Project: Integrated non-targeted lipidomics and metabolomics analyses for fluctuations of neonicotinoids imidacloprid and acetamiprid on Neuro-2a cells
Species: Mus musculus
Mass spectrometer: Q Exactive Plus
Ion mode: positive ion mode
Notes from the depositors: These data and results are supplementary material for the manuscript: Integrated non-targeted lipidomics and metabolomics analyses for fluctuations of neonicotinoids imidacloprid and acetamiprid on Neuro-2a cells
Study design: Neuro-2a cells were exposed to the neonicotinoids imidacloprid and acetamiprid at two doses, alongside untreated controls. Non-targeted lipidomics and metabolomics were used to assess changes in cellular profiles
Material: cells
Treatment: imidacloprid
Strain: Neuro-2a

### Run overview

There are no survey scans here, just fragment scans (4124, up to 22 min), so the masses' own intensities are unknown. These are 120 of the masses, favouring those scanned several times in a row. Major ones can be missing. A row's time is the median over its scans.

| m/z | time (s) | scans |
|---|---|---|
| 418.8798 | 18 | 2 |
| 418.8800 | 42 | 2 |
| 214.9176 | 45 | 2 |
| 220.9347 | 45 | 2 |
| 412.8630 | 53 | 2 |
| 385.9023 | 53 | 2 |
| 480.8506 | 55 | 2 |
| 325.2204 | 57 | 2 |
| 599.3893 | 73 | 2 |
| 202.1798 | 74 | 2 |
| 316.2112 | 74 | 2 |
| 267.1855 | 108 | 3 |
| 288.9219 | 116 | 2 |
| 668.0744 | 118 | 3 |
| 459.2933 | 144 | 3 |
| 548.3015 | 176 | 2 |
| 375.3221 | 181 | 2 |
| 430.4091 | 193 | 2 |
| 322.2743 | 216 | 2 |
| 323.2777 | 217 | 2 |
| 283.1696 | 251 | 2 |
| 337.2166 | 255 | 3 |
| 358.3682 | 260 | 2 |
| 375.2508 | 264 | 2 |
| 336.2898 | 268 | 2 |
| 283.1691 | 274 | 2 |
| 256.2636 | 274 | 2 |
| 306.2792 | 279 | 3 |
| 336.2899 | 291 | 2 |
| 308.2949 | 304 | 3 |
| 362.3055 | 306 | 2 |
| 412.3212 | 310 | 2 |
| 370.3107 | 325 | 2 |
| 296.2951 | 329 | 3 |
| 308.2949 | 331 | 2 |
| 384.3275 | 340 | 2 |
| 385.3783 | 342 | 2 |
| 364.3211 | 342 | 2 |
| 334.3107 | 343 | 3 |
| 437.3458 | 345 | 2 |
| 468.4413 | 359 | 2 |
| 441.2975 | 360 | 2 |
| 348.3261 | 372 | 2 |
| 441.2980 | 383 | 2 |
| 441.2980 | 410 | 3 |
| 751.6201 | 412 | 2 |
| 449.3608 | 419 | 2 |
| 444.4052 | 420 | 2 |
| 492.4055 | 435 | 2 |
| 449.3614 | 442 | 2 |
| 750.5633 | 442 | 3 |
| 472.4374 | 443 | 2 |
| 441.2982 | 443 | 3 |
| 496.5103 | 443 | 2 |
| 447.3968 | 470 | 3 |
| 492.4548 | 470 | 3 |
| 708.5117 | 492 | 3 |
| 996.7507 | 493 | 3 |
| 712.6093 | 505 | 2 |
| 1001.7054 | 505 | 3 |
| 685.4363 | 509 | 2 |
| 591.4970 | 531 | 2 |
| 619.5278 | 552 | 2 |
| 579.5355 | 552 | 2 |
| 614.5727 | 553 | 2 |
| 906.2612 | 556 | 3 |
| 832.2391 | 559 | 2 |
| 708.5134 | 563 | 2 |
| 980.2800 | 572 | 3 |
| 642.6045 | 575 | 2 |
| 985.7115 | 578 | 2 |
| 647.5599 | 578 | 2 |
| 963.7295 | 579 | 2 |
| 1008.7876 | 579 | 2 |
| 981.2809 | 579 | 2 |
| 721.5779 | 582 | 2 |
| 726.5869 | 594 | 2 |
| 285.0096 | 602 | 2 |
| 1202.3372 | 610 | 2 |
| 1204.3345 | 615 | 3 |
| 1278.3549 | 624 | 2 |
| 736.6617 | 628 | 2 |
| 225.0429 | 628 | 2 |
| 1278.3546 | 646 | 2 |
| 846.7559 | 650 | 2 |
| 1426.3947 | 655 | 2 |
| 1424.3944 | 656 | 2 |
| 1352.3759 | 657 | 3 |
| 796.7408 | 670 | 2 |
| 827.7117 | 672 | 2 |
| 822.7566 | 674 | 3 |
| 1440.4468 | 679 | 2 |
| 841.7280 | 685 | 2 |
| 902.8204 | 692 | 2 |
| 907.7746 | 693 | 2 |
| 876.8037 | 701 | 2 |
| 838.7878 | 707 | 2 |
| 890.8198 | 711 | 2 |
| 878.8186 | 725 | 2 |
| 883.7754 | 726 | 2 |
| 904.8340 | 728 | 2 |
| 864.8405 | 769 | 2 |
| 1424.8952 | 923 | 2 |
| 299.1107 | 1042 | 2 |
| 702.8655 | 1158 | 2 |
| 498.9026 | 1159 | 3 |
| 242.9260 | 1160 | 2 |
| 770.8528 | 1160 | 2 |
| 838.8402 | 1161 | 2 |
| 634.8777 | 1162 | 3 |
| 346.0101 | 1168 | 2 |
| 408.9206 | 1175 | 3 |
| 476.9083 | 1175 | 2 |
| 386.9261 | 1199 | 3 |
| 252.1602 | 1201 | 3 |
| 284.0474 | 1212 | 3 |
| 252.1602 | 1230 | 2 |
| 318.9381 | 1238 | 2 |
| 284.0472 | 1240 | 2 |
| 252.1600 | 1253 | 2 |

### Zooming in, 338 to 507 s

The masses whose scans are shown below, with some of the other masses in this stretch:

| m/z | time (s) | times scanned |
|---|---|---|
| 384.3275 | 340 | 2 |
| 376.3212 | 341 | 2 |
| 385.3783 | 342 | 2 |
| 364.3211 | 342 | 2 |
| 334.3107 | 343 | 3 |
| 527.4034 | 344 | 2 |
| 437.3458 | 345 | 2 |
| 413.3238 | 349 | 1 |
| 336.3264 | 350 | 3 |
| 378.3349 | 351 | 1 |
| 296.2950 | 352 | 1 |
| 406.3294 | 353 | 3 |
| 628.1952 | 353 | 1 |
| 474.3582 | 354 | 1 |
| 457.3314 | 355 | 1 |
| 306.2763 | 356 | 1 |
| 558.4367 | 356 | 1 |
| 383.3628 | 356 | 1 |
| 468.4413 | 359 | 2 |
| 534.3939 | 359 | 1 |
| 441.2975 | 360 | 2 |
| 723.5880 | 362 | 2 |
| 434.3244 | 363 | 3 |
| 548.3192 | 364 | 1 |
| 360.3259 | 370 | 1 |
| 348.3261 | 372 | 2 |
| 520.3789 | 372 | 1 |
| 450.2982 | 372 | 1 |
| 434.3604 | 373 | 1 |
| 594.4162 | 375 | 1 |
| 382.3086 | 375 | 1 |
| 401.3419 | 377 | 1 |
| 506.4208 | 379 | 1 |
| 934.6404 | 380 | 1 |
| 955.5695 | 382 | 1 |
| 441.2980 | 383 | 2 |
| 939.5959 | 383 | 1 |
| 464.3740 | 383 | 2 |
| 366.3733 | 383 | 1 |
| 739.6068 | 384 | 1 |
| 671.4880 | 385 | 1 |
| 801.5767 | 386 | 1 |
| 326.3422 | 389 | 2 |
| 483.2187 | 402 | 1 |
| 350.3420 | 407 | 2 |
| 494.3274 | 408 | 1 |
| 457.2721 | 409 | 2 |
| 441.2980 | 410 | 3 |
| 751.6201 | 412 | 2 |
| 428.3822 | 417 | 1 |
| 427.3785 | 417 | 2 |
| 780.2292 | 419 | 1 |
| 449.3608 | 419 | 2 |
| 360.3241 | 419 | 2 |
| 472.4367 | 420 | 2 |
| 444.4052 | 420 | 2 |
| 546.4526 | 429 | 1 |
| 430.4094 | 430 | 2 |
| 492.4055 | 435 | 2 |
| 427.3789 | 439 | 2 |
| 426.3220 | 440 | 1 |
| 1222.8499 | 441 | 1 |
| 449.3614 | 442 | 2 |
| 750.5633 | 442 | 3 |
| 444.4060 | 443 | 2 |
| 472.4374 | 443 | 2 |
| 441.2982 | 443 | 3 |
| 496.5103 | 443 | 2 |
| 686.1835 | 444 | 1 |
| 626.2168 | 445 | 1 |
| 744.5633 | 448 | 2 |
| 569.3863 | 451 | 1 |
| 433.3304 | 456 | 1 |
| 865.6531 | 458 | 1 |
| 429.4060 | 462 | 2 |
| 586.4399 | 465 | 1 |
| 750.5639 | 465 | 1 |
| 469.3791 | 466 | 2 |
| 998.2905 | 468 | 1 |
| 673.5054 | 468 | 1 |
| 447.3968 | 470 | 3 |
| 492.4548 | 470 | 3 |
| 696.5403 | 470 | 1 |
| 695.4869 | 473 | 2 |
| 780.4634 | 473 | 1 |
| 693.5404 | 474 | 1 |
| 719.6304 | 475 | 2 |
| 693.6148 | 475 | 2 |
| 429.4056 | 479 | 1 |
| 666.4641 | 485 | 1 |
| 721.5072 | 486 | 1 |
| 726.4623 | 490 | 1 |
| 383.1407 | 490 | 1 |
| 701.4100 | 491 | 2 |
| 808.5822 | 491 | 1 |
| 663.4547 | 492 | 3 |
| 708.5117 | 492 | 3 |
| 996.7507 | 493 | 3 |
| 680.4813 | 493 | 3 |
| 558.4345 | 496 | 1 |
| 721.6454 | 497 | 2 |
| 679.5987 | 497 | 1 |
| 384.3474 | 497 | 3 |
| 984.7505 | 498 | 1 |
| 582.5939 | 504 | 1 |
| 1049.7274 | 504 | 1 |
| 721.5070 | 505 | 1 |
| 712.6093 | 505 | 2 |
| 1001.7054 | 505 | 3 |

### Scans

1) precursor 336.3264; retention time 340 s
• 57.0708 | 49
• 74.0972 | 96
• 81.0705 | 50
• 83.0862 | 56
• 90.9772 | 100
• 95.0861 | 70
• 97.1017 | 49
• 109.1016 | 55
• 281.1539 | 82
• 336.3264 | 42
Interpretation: Tentative composition C22H42NO+.
Annotated peaks:
- 57.0708: C4H9+
- 74.0972: C4H12N+
- 81.0705: C6H9+
- 83.0862: C6H11+
- 95.0861: C7H11+
- 97.1017: C7H13+
- 109.1016: C8H13+
- 336.3264: C22H42NO+ (precursor)

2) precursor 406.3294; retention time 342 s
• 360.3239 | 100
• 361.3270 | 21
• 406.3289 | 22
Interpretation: Tentative composition C23H45NNaO3+.
Possible structures for C23H45NO3 [M+Na]+ (probability):
- 26% Serinolamide A, CCCCCCCCCCCCCC=CCCC(=O)N(C)C(CO)COC
- 74% not listed
Annotated peaks:
- 360.3239: C22H43NNaO+
- 406.3289: C23H45NNaO3+ (precursor)

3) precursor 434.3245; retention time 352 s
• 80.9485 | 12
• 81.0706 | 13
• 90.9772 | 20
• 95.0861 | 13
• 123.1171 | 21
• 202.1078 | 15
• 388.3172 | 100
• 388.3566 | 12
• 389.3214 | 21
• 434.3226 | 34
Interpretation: Small ions: 95.0861 C7H11+, 81.0706 C6H9+.

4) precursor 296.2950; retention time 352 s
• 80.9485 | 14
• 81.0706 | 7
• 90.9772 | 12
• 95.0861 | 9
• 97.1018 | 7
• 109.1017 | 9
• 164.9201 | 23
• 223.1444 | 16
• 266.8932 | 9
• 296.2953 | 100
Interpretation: Tentative composition C19H38NO+. May be an in-source fragment.

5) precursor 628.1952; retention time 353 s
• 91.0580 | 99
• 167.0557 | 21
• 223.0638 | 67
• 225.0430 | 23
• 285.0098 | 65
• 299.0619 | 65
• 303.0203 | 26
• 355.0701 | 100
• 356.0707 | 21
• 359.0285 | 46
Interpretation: Reads as siloxane background ion.

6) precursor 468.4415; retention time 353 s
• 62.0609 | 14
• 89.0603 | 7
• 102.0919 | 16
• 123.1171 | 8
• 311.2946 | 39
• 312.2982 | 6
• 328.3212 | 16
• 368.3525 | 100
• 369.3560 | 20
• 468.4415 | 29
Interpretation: [M+H]+ of C29H57NO3; a weak lead is CCCCCCCCCCCCCCCCCC(=O)OCCN1C(C)(C)CC(O)CC1(C)C or something close to it. Likely class: Fatty Acyls.
Annotated peaks:
- 62.0609: C2H8NO+
- 102.0919: C5H12NO+
- 311.2946: C20H39O2+
- 328.3212: C20H42NO2+
- 368.3525: C23H46NO2+
- 468.4415: C29H58NO3+ (precursor)

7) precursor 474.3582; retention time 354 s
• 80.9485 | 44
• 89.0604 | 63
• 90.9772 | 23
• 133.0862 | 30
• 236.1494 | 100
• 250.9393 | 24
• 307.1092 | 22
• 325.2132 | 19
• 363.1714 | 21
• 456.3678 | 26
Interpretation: Tentative composition C29H48NO4+. The call may need more than this one scan. Much of the strong signal is not assigned to this ion.

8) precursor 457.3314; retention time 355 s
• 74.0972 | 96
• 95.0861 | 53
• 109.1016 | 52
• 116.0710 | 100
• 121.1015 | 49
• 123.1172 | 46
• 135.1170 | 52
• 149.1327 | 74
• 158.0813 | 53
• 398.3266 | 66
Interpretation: Small ions: 149.1327 C11H17+, 135.1170 C10H15+, 121.1015 C9H13+, 116.0710 C5H10NO2+, 109.1016 C8H13+, 95.0861 C7H11+, 74.0972 C4H12N+.

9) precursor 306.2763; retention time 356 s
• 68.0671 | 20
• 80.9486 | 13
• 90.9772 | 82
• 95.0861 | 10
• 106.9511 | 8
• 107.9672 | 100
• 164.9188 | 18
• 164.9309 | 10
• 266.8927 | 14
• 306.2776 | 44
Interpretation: Small ions: 95.0861 C7H11+.

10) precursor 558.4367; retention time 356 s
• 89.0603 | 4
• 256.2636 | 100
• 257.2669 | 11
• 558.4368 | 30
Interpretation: Best formula C31H59NO7 as [M+H]+; not identified further.
Annotated peaks:
- 256.2636: C16H34NO+
- 558.4368: C31H60NO7+ (precursor)

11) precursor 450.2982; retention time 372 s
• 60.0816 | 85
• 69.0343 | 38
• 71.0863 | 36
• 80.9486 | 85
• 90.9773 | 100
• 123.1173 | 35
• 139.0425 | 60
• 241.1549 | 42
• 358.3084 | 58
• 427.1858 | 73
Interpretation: Small ions: 71.0863 C5H11+, 69.0343 C4H5O+, 60.0816 C3H10N+.

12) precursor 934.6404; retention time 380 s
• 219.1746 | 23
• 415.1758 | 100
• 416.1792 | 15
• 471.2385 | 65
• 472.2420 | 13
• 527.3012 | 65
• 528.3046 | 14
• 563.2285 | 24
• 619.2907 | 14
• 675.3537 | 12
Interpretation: Likely CC(C)(C)c1cc(CCC(=O)OCC(CO)(COC(=O)CCc2cc(C(C)(C)C)c(O)c(C(C)(C)C)c2)COC(=O)CCc2cc(C(C)(C)C)c(O)c(C(C)(C)C)c2)cc(C(C)(C)C)c1O (C56H84O10, [M+NH4]+).
Possible structures for C56H84O10 [M+NH4]+ (probability):
- 74% CC(C)(C)c1cc(CCC(=O)OCC(CO)(COC(=O)CCc2cc(C(C)(C)C)c(O)c(C(C)(C)C)c2)COC(=O)CCc2cc(C(C)(C)C)c(O)c(C(C)(C)C)c2)cc(C(C)(C)C)c1O
- 26% not listed
Annotated peaks:
- 219.1746: C15H23O+ (piece *Cc1cc(C(C)(C)C)c(O)c(C(C)(C)C)c1)
- 415.1758: C23H27O7+
- 471.2385: C27H35O7+
- 527.3012: C31H43O7+

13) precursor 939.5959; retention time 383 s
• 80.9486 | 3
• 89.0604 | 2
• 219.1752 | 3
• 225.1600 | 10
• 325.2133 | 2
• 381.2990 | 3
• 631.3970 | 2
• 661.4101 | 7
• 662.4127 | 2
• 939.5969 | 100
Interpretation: Comes out with scan 12, and together they fit one molecule, C56H84O10, as [M+NH4]+ there and [M+Na]+ here. So this ion is probably C56H84NaO10+.

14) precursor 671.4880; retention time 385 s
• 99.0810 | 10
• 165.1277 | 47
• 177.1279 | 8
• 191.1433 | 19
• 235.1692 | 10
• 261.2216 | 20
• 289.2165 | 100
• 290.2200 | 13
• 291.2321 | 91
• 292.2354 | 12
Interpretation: Likely formula C41H66O7 ([M+H]+, ion C41H67O7+). Likely class: Fatty Acyls.
Annotated peaks:
- 99.0810: C6H11O+
- 165.1277: C11H17O+
- 177.1279: C12H17O+
- 191.1433: C13H19O+
- 235.1692: C15H23O2+
- 261.2216: C18H29O+
- 289.2165: C19H29O2+
- 291.2321: C19H31O2+

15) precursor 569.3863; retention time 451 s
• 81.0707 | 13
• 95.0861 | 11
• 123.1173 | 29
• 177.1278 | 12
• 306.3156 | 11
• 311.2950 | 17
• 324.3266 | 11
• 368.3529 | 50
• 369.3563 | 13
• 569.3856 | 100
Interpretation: Ion formula C30H58NaO6S+; adduct and structure open. This ion alone may not settle the call.

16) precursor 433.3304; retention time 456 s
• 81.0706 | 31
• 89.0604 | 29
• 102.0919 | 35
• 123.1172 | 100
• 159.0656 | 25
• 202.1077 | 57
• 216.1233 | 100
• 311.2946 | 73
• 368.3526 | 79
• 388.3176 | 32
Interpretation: Small ions: 102.0919 C5H12NO+, 89.0604 C4H9O2+, 81.0706 C6H9+.

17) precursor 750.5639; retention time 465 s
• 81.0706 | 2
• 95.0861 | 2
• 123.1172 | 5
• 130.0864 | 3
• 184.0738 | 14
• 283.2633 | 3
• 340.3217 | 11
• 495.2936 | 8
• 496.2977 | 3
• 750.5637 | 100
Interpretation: Tentative composition C40H81NO9P+. The call may need more than this one scan.
Annotated peaks:
- 81.0706: C6H9+
- 95.0861: C7H11+
- 130.0864: C6H12NO2+
- 184.0738: C5H15NO4P+
- 283.2633: C18H35O2+
- 340.3217: C21H42NO2+
- 750.5637: C40H81NO9P+ (precursor)

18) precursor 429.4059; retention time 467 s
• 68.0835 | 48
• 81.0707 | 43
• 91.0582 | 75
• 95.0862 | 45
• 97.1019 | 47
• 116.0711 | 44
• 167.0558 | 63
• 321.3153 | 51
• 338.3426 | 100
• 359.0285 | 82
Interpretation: Tentative composition C25H53N2O3+. A better scan would help confirm this.
Annotated peaks:
- 81.0707: C6H9+
- 95.0862: C7H11+
- 97.1019: C7H13+
- 116.0711: C5H10NO2+
- 321.3153: C22H41O+
- 338.3426: C22H44NO+

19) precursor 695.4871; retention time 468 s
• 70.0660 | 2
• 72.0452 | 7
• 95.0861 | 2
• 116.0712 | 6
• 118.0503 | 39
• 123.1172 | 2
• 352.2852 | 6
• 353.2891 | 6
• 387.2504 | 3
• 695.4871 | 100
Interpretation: Ion formula C41H68NaO7+; adduct and structure open. This ion alone may not settle the call.

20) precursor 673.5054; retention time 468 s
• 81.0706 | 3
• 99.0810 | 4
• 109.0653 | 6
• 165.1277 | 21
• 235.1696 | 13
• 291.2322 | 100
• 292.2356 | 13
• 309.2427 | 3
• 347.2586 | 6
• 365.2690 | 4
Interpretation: [M+H]+ of C41H68O7; a weak lead is CCCCCc1cc(C)c(CCCCCCCCC(=O)OCC(CO)OC(=O)CCCCCCCCc2oc(CCCCC)cc2C)o1 or something close to it. Likely class: Fatty Acyls.
Possible structures for C41H68O7 [M+H]+ (probability):
- 41% CCCCCc1cc(C)c(CCCCCCCCC(=O)OCC(CO)OC(=O)CCCCCCCCc2oc(CCCCC)cc2C)o1
- 4% CCCCCc1cc(C)c(CCCCCCCCC(=O)OCC(CO)OC(=O)CCCCCCCCCCc2oc(CCC)cc2C)o1
- 55% not listed
Annotated peaks:
- 99.0810: C6H11O+
- 109.0653: C7H9O+
- 165.1277: C11H17O+
- 235.1696: C15H23O2+
- 291.2322: C19H31O2+
- 347.2586: C22H35O3+
- 365.2690: C22H37O4+

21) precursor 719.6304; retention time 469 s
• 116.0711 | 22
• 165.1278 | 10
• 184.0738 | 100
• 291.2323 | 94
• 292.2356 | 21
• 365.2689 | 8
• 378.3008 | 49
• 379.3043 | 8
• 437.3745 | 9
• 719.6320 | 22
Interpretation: Small ions: 116.0711 C5H10NO2+.

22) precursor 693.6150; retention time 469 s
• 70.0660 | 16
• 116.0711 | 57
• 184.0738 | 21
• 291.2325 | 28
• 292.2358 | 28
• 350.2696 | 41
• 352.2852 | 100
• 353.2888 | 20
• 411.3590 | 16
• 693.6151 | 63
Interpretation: Tentative formulas, best first: C42H81N2O5+, score 0.76. Under C42H81N2O5+: fragments: 411.3590 C24H47N2O3+, 352.2852 C21H38NO3+, 350.2696 C21H36NO3+, 291.2325 C19H31O2+, 116.0711 C5H10NO2+, 70.0660 C4H8N+.

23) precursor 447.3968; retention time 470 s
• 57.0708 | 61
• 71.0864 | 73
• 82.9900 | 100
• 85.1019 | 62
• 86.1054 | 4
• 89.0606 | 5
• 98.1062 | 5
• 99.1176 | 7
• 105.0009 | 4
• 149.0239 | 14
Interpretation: Likely formula C26H55O3P ([M+H]+, ion C26H56O3P+).
Annotated peaks:
- 57.0708: C4H9+
- 71.0864: C5H11+
- 82.9900: H4O3P+
- 85.1019: C6H13+
- 99.1176: C7H15+

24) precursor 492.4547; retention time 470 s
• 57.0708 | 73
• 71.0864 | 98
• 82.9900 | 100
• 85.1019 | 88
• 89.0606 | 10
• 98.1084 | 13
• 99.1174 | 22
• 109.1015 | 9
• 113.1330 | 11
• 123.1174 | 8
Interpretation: Small ions: 113.1330 C8H17+, 109.1015 C8H13+, 99.1174 C7H15+, 89.0606 C4H9O2+, 85.1019 C6H13+, 71.0864 C5H11+, 57.0708 C4H9+.

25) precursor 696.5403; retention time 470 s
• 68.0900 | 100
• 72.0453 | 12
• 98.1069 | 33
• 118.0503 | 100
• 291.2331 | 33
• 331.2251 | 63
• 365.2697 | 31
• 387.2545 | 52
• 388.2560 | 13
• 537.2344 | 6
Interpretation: Small ions: 118.0503 C4H8NO3+, 72.0453 C3H6NO+.

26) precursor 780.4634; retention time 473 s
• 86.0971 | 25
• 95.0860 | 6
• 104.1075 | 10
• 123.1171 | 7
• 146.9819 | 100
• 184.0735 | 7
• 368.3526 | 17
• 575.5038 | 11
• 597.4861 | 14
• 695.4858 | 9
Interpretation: Small ions: 104.1075 C5H14NO+, 95.0860 C7H11+, 86.0971 C5H12N+.

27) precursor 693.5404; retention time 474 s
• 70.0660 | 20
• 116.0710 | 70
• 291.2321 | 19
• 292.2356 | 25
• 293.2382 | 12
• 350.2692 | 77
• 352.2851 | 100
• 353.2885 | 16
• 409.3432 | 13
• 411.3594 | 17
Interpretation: Small ions: 116.0710 C5H10NO2+, 70.0660 C4H8N+.

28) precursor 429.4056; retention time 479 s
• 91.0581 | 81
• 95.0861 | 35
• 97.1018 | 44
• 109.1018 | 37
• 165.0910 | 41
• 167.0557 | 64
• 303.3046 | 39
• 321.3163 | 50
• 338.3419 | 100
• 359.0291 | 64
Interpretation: Mass differences fit C3H9NO2 to 338.3419. Small ions: 109.1018 C8H13+, 97.1018 C7H13+, 95.0861 C7H11+.

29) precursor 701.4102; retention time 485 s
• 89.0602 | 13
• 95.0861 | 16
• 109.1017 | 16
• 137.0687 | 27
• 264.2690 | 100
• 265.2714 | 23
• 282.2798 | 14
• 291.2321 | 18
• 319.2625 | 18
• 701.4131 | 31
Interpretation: Tentative composition C42H63KO4P+. This ion alone may not settle the call. Much of the strong signal is not assigned to this ion.

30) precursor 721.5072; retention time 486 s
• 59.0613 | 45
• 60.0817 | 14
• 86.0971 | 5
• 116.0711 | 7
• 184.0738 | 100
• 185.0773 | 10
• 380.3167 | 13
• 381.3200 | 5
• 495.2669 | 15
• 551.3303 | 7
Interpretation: Small ions: 116.0711 C5H10NO2+, 86.0971 C5H12N+, 60.0817 C3H10N+, 59.0613 C2H7N2+.

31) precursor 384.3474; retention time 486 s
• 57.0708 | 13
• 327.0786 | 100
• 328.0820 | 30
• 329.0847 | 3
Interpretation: Ion formula C23H46NO3+; adduct and structure open. A better scan would help confirm this. Much of the strong signal is not assigned to this ion.

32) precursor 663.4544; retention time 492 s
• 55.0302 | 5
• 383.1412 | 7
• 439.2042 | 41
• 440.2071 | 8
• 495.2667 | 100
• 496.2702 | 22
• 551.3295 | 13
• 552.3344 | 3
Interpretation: Likely Tris(2,4-di-tert-butylphenyl)phosphate, CC(C)(C)c1ccc(OP(=O)(Oc2ccc(C(C)(C)C)cc2C(C)(C)C)Oc2ccc(C(C)(C)C)cc2C(C)(C)C)c(C(C)(C)C)c1 (C42H63O4P, [M+H]+). Likely class: Organic phosphoric acids and derivatives.
Possible structures for C42H63O4P [M+H]+ (probability):
- 82% Tris(2,4-di-tert-butylphenyl)phosphate, CC(C)(C)c1ccc(OP(=O)(Oc2ccc(C(C)(C)C)cc2C(C)(C)C)Oc2ccc(C(C)(C)C)cc2C(C)(C)C)c(C(C)(C)C)c1
- 18% not listed
Annotated peaks:
- 383.1412: C22H24O4P+
- 439.2042: C26H32O4P+
- 495.2667: C30H40O4P+
- 551.3295: C34H48O4P+

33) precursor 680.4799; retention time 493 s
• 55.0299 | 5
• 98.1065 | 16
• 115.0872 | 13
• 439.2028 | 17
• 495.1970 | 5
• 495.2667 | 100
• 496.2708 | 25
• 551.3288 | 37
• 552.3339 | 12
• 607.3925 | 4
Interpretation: Tentative composition C42H67NO4P+. This ion alone may not settle the call.
Annotated peaks:
- 495.2667: C30H40O4P+
- 551.3288: C34H48O4P+
- 607.3925: C38H56O4P+

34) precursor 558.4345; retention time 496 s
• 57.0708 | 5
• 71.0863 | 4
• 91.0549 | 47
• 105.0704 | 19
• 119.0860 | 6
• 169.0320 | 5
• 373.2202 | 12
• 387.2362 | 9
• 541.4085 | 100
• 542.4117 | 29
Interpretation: Tentative composition C35H60NO2S+.
Possible structures for C35H56O2S [M+NH4]+ (probability):
- 17% CCCCCCCCCCCCc1ccc(S(=O)(=O)c2ccc(CCCCCCCCCCC)cc2)cc1 (in silico)
- 83% not listed
Annotated peaks:
- 57.0708: C4H9+
- 71.0863: C5H11+
- 91.0549: C7H7+
- 105.0704: C8H9+
- 119.0860: C9H11+
- 169.0320: C8H9O2S+
- 373.2202: C23H33O2S+
- 387.2362: C24H35O2S+
- 541.4085: C35H57O2S+

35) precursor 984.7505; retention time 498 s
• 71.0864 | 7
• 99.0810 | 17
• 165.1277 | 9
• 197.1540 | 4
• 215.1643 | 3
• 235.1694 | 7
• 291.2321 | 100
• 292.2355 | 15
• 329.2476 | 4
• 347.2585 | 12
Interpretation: Small ions: 99.0810 C6H11O+, 71.0864 C5H11+.

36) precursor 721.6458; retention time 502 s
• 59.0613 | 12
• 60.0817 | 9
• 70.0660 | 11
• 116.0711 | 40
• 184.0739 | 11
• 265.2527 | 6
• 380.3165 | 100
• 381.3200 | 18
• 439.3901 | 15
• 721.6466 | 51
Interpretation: Tentative formulas, best first: C44H85N2O5+, score 0.81. Under C44H85N2O5+: assigned product ions: 439.3901 C26H51N2O3+, 380.3165 C23H42NO3+, 265.2527 C18H33O+, 116.0711 C5H10NO2+, 70.0660 C4H8N+, 60.0817 C3H10N+, 59.0613 C2H7N2+.

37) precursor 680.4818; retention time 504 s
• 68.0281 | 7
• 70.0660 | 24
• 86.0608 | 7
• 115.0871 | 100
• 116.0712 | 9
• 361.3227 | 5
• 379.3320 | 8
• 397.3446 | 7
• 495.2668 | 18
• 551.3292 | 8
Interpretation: Tentative composition C42H67NO4P+. This ion alone may not settle the call.

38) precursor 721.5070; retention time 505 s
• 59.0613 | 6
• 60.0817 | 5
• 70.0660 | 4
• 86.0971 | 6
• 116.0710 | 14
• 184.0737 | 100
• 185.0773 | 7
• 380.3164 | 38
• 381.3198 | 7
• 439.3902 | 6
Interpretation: Small ions: 116.0710 C5H10NO2+, 86.0971 C5H12N+, 59.0613 C2H7N2+.

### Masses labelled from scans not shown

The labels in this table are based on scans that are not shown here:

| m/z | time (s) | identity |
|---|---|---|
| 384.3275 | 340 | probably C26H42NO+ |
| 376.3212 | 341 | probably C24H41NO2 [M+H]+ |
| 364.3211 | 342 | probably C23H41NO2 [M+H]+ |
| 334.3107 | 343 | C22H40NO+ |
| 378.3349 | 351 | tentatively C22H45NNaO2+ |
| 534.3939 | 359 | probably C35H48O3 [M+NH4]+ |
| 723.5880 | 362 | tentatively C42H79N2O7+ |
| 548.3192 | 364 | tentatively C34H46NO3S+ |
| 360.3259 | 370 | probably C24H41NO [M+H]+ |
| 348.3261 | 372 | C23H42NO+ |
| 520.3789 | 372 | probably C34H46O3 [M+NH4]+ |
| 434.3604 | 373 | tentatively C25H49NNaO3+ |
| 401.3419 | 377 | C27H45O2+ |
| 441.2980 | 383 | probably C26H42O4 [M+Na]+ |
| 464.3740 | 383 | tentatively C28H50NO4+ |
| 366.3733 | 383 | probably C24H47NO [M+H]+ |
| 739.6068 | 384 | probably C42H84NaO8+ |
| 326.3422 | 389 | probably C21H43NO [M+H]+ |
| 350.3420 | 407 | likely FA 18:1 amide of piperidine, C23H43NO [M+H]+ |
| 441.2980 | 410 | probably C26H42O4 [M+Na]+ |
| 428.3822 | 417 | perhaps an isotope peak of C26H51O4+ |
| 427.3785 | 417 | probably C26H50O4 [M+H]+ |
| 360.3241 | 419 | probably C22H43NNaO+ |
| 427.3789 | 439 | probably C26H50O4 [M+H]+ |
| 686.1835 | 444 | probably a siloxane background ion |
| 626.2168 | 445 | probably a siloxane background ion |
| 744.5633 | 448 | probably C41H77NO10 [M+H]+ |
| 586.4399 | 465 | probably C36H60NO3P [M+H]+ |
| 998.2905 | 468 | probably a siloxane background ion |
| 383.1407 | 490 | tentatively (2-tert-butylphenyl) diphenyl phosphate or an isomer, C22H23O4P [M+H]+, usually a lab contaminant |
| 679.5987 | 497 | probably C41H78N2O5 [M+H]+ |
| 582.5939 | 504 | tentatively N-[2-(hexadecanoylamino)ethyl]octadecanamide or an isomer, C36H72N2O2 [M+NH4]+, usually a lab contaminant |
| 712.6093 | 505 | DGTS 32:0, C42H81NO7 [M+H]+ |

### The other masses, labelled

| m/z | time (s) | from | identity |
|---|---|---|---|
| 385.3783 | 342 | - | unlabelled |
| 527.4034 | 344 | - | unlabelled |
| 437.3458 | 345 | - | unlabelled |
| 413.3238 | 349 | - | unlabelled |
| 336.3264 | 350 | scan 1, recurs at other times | tentatively C22H42NO+ (perhaps background, or a peak's tail) |
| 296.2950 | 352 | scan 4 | tentatively C19H38NO+ |
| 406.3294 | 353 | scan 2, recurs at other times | tentatively C23H45NNaO3+ (perhaps background, or a peak's tail) |
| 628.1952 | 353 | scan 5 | probably a siloxane background ion |
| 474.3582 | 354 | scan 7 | tentatively C29H48NO4+ (the spectrum may be mixed) |
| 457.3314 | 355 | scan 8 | unlabelled |
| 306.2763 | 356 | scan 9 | unlabelled |
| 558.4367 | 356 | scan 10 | probably C31H59NO7 [M+H]+ |
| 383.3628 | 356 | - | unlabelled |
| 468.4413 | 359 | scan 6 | tentatively CCCCCCCCCCCCCCCCCC(=O)OCCN1C(C)(C)CC(O)CC1(C)C or an isomer, C29H57NO3 [M+H]+, usually a lab contaminant |
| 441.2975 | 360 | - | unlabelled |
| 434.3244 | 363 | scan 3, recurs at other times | unlabelled (perhaps background, or a peak's tail) |
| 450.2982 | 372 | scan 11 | unlabelled |
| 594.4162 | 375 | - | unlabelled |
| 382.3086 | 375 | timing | probably [M+Na]+ of the molecule that gives 360.3259 (C24H41NO) |
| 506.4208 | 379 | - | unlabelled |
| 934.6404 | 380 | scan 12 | likely CC(C)(C)c1cc(CCC(=O)OCC(CO)(COC(=O)CCc2cc(C(C)(C)C)c(O)c(C(C)(C)C)c2)COC(=O)CCc2cc(C(C)(C)C)c(O)c(C(C)(C)C)c2)cc(C(C)(C)C)c1O, C56H84O10 [M+NH4]+, usually a lab contaminant |
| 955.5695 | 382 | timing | probably [M+K]+ of the molecule that gives 934.6404 (C56H84O10), usually a lab contaminant |
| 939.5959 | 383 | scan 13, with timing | probably [M+Na]+ of the molecule that gives 934.6404 (C56H84O10), usually a lab contaminant |
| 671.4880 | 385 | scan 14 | probably C41H66O7 [M+H]+ |
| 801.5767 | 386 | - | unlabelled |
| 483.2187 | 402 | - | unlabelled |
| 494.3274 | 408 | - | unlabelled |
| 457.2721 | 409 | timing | probably [M+K]+ of the molecule that gives 441.2980 (C26H42O4) |
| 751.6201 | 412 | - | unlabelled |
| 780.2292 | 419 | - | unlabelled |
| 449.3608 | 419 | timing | probably [M+Na]+ of the molecule that gives 427.3785 (C26H50O4) |
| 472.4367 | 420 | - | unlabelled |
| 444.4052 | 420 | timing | probably [M+NH4]+ of the molecule that gives 427.3785 (C26H50O4) |
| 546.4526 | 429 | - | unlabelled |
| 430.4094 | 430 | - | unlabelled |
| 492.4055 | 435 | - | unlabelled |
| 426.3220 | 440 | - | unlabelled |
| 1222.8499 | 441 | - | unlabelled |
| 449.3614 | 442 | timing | probably [M+Na]+ of the molecule that gives 427.3789 (C26H50O4) |
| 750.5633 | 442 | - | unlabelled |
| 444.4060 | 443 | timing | probably [M+NH4]+ of the molecule that gives 427.3789 (C26H50O4) |
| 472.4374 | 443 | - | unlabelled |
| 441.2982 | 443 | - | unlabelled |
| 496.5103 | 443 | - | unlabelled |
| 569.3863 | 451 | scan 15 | probably C30H58NaO6S+ |
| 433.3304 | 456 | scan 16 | unlabelled |
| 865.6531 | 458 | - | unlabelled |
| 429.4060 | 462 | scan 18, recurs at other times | tentatively C25H53N2O3+ (perhaps background, or a peak's tail) |
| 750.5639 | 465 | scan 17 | tentatively C40H81NO9P+ |
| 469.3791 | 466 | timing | probably [M+Na]+ of the molecule that gives 447.3968 (C26H55O3P) |
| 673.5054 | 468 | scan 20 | tentatively CCCCCc1cc(C)c(CCCCCCCCC(=O)OCC(CO)OC(=O)CCCCCCCCc2oc(CCCCC)cc2C)o1 or an isomer, C41H68O7 [M+H]+ |
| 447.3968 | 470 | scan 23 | probably C26H55O3P [M+H]+ |
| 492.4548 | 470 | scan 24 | unlabelled |
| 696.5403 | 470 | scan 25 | unlabelled |
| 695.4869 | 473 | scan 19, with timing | probably [M+Na]+ of the molecule that gives 673.5054 (C41H68O7) |
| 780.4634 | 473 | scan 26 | unlabelled |
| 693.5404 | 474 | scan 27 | unlabelled |
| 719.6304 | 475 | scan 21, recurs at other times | unlabelled (perhaps background, or a peak's tail) |
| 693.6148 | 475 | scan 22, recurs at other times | unlabelled (perhaps background, or a peak's tail) |
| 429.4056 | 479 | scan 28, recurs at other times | unlabelled (perhaps background, or a peak's tail) |
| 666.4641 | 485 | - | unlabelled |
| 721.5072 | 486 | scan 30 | unlabelled |
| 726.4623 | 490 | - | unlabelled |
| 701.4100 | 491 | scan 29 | tentatively C42H63KO4P+ (the spectrum may be mixed) |
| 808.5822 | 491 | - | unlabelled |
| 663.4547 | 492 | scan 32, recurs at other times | likely Tris(2,4-di-tert-butylphenyl)phosphate, C42H63O4P [M+H]+, usually a lab contaminant (perhaps background, or a peak's tail) |
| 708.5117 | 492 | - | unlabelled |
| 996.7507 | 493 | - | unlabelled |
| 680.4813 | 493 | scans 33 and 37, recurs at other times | tentatively C42H67NO4P+ (perhaps background, or a peak's tail) |
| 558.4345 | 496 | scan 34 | tentatively C35H60NO2S+ |
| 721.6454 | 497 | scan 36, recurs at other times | unlabelled (perhaps background, or a peak's tail) |
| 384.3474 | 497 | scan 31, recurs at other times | probably C23H46NO3+ (the spectrum may be mixed) (perhaps background, or a peak's tail) |
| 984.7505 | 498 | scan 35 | unlabelled |
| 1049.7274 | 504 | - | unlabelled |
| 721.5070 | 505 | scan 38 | unlabelled |
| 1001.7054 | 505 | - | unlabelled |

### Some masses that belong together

- At 370 s, 2 masses probably come from one molecule, C24H41NO: 360.3259 [M+H]+ and 382.3086 [M+Na]+.
- At 380 s, 3 masses probably come from one molecule, likely CC(C)(C)c1cc(CCC(=O)OCC(CO)(COC(=O)CCc2cc(C(C)(C)C)c(O)c(C(C)(C)C)c2)COC(=O)CCc2cc(C(C)(C)C)c(O)c(C(C)(C)C)c2)cc(C(C)(C)C)c1O (C56H84O10), usually a lab contaminant: 934.6404 [M+NH4]+, 939.5959 [M+Na]+ and 955.5695 [M+K]+.
- At 410 s, 2 masses probably come from one molecule, C26H42O4: 441.2980 [M+Na]+ and 457.2721 [M+K]+.
- At 417 s, 3 masses probably come from one molecule, C26H50O4: 427.3785 [M+H]+, 449.3608 [M+Na]+ and 444.4052 [M+NH4]+.
- At 439 s, 3 masses probably come from one molecule, C26H50O4: 427.3789 [M+H]+, 449.3614 [M+Na]+ and 444.4060 [M+NH4]+.
- At 468 s, 2 masses probably come from one molecule, tentatively CCCCCc1cc(C)c(CCCCCCCCC(=O)OCC(CO)OC(=O)CCCCCCCCc2oc(CCCCC)cc2C)o1 or an isomer (C41H68O7): 673.5054 [M+H]+ and 695.4869 [M+Na]+.
- At 470 s, 2 masses probably come from one molecule, C26H55O3P: 447.3968 [M+H]+ and 469.3791 [M+Na]+.